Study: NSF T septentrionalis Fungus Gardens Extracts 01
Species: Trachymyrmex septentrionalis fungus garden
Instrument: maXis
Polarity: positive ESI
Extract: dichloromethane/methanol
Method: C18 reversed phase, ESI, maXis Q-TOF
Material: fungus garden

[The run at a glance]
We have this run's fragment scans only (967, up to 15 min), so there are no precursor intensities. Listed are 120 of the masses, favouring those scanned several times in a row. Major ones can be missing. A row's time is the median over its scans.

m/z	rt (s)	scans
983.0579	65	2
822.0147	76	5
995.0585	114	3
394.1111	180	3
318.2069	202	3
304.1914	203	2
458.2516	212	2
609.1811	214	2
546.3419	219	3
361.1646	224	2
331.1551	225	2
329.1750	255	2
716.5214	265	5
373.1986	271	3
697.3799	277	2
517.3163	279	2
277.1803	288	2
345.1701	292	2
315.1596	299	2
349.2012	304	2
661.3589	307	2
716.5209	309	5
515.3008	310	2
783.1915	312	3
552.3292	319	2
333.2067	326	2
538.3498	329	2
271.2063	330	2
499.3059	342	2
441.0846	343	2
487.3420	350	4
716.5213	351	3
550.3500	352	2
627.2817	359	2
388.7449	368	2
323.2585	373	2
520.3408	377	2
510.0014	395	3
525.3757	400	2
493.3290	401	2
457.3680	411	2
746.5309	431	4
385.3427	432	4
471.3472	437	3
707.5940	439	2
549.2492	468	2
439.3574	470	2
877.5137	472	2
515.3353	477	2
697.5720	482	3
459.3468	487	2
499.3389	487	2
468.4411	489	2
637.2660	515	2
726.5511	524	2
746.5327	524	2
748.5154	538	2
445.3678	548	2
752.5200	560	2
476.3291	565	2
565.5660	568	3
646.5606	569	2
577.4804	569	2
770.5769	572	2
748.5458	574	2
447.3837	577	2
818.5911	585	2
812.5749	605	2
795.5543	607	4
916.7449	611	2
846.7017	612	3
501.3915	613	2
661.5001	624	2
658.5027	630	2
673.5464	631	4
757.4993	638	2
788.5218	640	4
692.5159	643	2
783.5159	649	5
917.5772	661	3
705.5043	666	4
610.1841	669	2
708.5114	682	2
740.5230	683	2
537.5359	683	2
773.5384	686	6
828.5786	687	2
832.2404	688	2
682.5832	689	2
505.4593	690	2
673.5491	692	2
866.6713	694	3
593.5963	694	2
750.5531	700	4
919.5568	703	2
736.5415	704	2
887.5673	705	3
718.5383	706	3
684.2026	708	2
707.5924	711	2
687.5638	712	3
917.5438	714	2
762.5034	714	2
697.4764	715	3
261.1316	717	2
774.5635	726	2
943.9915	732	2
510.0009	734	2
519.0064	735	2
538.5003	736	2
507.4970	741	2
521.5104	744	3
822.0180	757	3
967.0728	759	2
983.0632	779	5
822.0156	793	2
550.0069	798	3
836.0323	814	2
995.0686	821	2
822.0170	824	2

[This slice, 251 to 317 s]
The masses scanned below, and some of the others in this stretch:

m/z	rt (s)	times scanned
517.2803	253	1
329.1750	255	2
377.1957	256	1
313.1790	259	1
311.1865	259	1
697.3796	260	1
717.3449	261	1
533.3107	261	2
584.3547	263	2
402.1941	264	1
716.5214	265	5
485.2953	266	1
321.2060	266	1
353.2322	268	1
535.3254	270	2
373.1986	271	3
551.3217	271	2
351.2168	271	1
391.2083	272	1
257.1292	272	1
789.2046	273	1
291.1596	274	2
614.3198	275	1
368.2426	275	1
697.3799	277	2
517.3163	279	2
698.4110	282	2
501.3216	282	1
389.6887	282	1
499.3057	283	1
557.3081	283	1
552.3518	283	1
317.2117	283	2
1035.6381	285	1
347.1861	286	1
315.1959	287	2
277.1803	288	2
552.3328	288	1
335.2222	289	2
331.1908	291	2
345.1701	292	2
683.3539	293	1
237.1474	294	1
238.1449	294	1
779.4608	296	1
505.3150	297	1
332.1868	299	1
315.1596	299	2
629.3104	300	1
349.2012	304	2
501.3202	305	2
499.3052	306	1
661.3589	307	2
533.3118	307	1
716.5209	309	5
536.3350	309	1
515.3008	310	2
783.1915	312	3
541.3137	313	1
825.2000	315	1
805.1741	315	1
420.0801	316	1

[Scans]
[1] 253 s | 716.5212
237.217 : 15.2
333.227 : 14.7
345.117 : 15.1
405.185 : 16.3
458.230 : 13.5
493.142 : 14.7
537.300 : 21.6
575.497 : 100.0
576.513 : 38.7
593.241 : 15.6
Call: Likely the lipid PE 34:2 (C39H74NO8P, [M+H]+).

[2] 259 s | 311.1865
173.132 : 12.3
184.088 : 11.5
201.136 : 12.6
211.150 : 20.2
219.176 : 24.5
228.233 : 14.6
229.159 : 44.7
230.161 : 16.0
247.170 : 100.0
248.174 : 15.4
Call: Ion formula probably C17H27O5+. Another ion of the same compound would help confirm this. (p = 0.88).
Peaks:
173.132 C13H17+
229.159 C16H21O+
247.170 C16H23O2+

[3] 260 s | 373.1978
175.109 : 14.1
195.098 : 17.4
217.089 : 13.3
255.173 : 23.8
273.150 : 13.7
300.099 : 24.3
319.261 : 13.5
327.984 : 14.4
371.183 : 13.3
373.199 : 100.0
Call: Ion formula probably C20H30NaO5+.

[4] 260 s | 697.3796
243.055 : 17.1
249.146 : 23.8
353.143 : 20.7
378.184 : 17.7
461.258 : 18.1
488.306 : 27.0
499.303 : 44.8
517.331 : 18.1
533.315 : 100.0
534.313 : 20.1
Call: Ion formula probably C36H57O13+.

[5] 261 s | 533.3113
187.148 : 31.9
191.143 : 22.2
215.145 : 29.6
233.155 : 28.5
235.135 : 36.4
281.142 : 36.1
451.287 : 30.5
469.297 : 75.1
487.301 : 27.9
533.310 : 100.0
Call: Ion formula probably C30H45O8+. This scan alone may not settle the call.

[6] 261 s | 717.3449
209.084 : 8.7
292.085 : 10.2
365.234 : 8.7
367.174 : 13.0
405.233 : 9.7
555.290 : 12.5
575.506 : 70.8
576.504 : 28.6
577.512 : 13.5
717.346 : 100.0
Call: Ion formula probably C36H54NaO13+.

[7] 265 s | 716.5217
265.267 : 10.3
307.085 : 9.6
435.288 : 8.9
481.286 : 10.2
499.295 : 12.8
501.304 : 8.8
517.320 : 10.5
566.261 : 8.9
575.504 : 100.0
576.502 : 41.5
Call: [M+H]+ of PE 34:2, C39H74NO8P (rule-based lipid annotation).
Peaks:
435.288 C22H44O6P+
575.504 C37H67O4+

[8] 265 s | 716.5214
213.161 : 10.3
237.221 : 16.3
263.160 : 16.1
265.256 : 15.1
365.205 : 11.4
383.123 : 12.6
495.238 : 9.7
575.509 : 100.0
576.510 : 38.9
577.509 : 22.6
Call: The ion is C39H75NO8P+.

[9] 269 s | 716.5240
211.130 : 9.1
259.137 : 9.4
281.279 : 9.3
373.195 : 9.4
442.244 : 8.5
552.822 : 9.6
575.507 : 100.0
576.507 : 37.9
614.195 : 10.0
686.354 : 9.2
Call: PE 34:2, C39H74NO8P, [M+H]+; phosphatidylethanolamine by its class-specific fragments.

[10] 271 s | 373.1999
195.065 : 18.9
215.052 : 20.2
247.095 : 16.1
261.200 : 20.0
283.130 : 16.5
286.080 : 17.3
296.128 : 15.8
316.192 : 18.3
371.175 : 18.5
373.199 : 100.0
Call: Ion formula probably C20H30NaO5+. This scan alone may not settle the call.

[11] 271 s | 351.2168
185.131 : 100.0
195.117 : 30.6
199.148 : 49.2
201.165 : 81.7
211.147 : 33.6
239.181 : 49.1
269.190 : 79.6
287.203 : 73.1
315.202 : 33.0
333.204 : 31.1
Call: The ion is C20H31O5+.

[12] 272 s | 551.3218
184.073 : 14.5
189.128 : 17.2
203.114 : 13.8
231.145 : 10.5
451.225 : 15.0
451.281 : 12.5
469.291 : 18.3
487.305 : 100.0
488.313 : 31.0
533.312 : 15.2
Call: Ion formula probably C30H47O9+. This scan alone may not settle the call. (p = 0.80).
Peaks:
189.128 C13H17O+
487.305 C29H43O6+
488.313 C29H44O6+•
533.312 C30H45O8+

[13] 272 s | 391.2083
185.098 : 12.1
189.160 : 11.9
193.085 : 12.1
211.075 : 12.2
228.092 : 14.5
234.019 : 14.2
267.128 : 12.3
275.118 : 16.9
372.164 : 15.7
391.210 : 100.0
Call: Ion formula probably C20H32NaO6+. This scan alone may not settle the call.

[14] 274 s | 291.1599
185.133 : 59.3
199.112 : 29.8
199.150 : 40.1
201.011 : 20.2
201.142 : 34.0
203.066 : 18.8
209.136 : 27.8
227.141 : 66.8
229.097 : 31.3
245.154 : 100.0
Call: The ion is C17H23O4+. This scan alone may not settle the call.

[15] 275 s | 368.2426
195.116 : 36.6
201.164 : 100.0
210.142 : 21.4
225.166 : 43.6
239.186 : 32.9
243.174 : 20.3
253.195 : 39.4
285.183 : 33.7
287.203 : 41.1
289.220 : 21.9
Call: Ion formula probably C20H34NO5+.

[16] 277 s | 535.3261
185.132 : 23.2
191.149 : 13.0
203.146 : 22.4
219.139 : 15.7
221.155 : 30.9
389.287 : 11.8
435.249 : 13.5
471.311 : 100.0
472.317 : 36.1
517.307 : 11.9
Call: The ion is C30H47O8+. (p = 0.91).
Peaks:
185.132 C14H17+
471.311 C29H43O5+

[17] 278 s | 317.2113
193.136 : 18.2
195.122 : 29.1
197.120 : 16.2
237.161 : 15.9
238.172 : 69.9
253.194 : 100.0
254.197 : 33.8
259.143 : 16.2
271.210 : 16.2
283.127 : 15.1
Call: The ion is C20H29O3+. Much of the strong signal is not assigned to this ion.

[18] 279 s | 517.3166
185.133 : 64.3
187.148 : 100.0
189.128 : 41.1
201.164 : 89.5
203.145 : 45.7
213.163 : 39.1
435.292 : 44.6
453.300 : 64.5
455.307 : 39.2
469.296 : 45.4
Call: The ion is C30H45O7+. (p = 0.93).
Peaks:
185.133 C14H17+
187.148 C14H19+
189.128 C13H17O+
201.164 C15H21+
213.163 C16H21+
453.300 C29H41O4+
469.296 C29H41O5+

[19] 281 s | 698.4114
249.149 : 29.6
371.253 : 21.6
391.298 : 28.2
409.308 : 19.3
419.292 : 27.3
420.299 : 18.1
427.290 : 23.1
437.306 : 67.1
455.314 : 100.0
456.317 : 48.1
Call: The ion is C36H60NO12+. (p = 0.99). Class: Prenol lipids.
Peaks:
249.149 C15H21O3+
409.308 C28H41O2+
427.290 C20H43O9+
455.314 C29H43O4+

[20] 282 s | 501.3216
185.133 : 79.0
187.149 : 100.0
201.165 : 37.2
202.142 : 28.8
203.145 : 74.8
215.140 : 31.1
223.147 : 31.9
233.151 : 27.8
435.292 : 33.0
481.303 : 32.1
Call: The ion is C30H45O6+. This scan alone may not settle the call.

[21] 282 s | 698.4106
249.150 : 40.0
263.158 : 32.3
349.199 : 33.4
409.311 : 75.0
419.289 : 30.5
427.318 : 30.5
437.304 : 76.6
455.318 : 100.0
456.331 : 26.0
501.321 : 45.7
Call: Ion formula probably C36H60NO12+.

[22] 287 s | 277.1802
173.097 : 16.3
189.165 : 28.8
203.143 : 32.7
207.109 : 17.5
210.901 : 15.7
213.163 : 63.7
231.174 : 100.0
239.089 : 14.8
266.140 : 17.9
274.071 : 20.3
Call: The ion is C17H25O3+. (p = 0.96).
Peaks:
173.097 C12H13O+
203.143 C14H19O+
213.163 C16H21+
231.174 C16H23O+

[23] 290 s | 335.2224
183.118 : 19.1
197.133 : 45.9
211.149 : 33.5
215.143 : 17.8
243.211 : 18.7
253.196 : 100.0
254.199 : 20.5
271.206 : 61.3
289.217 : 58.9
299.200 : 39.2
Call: The ion is C20H31O4+.

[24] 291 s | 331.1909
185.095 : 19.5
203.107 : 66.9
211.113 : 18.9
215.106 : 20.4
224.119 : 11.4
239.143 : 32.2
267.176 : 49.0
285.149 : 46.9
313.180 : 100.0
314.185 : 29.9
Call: Likely formula C20H26O4 ([M+H]+, ion C20H27O4+). This scan alone may not settle the call. (p = 0.85).
Ranked candidates for C20H26O4 [M+H]+:
15-Hydroxy-7-oxodehydroabietic acid, CC(C)(O)c1ccc2c(c1)C(=O)CC1C(C)(C(=O)O)CCCC21C: 0.39
none of these: 0.61
Peaks:
203.107 C13H15O2+
215.106 C14H15O2+
224.119 C16H16O+•
239.143 C17H19O+
285.149 C18H21O3+
313.180 C20H25O3+

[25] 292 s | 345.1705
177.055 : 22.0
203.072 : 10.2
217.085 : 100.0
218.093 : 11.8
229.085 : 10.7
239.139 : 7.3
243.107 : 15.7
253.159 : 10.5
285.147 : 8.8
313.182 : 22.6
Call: The ion is C20H25O5+. This scan alone may not settle the call. (p = 0.92).
Peaks:
177.055 C10H9O3+
217.085 C13H13O3+
218.093 C13H14O3+•
229.085 C14H13O3+
253.159 C18H21O+

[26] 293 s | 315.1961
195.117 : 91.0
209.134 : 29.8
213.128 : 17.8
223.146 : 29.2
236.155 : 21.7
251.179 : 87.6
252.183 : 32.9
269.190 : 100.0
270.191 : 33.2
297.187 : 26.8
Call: The ion is C20H27O3+. This scan alone may not settle the call. (p = 0.97).
Peaks:
195.117 C15H15+
251.179 C19H23+
269.190 C19H25O+

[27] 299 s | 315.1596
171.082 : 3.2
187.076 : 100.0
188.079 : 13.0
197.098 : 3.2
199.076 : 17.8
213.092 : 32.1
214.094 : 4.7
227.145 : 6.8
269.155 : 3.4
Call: The ion is C19H23O4+. This scan alone may not settle the call.

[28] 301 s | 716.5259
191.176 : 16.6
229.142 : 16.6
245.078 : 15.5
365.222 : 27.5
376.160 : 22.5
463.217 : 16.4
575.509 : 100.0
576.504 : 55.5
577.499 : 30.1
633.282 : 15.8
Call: Ion formula probably C39H75NO8P+. This scan alone may not settle the call.

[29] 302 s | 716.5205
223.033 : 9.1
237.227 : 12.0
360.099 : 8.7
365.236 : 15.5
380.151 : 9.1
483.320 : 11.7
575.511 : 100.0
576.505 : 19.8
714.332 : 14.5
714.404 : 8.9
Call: Ion formula probably C39H75NO8P+.

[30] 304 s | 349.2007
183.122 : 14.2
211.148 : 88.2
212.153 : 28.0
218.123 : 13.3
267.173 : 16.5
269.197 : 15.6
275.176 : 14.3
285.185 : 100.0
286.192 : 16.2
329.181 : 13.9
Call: Likely formula C20H28O5 ([M+H]+, ion C20H29O5+). (p = 0.83).
Peaks:
211.148 C16H19+
267.173 C19H23O+
285.185 C19H25O2+
286.192 C19H26O2+•

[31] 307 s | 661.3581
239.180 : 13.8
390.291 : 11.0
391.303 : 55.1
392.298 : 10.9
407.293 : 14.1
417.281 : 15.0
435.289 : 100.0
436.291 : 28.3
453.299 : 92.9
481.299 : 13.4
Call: The ion is C36H53O11+. (p = 0.90).
Peaks:
239.180 C18H23+
390.291 C28H38O+•
407.293 C28H39O2+
435.289 C29H39O3+
453.299 C29H41O4+
481.299 C23H45O10+

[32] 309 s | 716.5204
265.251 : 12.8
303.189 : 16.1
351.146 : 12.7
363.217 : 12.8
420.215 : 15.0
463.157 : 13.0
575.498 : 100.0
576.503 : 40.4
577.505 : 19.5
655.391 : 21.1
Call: The ion is C39H75NO8P+.

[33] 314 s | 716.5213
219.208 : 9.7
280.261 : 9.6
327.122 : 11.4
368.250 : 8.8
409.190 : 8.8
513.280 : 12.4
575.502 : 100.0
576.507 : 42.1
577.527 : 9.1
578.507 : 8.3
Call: PE 34:2, C39H74NO8P, [M+H]+; phosphatidylethanolamine by its class-specific fragments.
Peaks:
575.502 C37H67O4+

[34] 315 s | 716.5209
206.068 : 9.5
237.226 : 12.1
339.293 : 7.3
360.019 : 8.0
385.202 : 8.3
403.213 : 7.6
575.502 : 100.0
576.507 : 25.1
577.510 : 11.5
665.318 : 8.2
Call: PE 34:2, C39H74NO8P, [M+H]+; phosphatidylethanolamine by its class-specific fragments.
Peaks:
385.202 C23H29O5+
575.502 C37H67O4+

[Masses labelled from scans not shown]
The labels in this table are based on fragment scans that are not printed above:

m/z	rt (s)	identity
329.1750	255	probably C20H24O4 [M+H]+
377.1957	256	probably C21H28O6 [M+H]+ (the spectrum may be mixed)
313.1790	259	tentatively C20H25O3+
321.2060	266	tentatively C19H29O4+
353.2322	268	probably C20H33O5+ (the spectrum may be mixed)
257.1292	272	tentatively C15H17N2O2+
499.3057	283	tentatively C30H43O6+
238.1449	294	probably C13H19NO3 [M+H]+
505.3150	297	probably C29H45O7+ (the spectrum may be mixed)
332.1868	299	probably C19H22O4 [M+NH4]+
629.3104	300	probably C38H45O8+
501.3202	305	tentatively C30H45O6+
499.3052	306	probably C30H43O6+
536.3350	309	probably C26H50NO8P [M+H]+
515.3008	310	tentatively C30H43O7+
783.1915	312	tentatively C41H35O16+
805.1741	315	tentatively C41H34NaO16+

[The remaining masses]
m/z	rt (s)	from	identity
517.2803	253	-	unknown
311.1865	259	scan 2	tentatively C17H27O5+
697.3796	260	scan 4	tentatively C36H57O13+
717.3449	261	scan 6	tentatively C36H54NaO13+
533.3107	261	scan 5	tentatively C30H45O8+
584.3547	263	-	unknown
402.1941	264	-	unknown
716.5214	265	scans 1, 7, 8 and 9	likely PE 34:2, C39H74NO8P [M+H]+
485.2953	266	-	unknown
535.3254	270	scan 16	C30H47O8+
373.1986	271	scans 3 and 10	tentatively C20H30NaO5+
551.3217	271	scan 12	tentatively C30H47O9+
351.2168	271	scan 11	probably C20H31O5+
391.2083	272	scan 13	tentatively C20H32NaO6+
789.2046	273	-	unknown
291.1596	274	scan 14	probably C17H23O4+
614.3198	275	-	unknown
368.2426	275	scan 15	tentatively C20H34NO5+
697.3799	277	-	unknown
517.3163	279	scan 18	C30H45O7+
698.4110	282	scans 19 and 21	C36H60NO12+
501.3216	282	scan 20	probably C30H45O6+
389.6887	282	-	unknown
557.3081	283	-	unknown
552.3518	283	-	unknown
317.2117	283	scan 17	probably C20H29O3+ (the spectrum may be mixed)
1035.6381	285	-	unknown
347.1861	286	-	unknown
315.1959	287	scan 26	probably C20H27O3+
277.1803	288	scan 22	C17H25O3+
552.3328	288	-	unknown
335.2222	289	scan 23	probably C20H31O4+
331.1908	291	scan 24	probably C20H26O4 [M+H]+
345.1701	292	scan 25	probably C20H25O5+
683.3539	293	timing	probably [2M+Na]+ of the molecule that gives 331.1908 (C20H26O4)
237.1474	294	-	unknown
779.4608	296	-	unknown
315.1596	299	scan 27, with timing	probably [M+H]+ of the molecule that gives 332.1868 (C19H22O4)
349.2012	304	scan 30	probably C20H28O5 [M+H]+
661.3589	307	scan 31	C36H53O11+
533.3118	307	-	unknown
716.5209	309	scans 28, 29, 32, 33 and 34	PE 34:2, C39H74NO8P [M+H]+
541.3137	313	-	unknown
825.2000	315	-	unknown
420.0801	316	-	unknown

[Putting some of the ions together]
- At 291 s, 2 masses probably come from one molecule, C20H26O4: 331.1908 [M+H]+ and 683.3539 [2M+Na]+.
- At 299 s, 2 masses probably come from one molecule, C19H22O4: 332.1868 [M+NH4]+ and 315.1596 [M+H]+.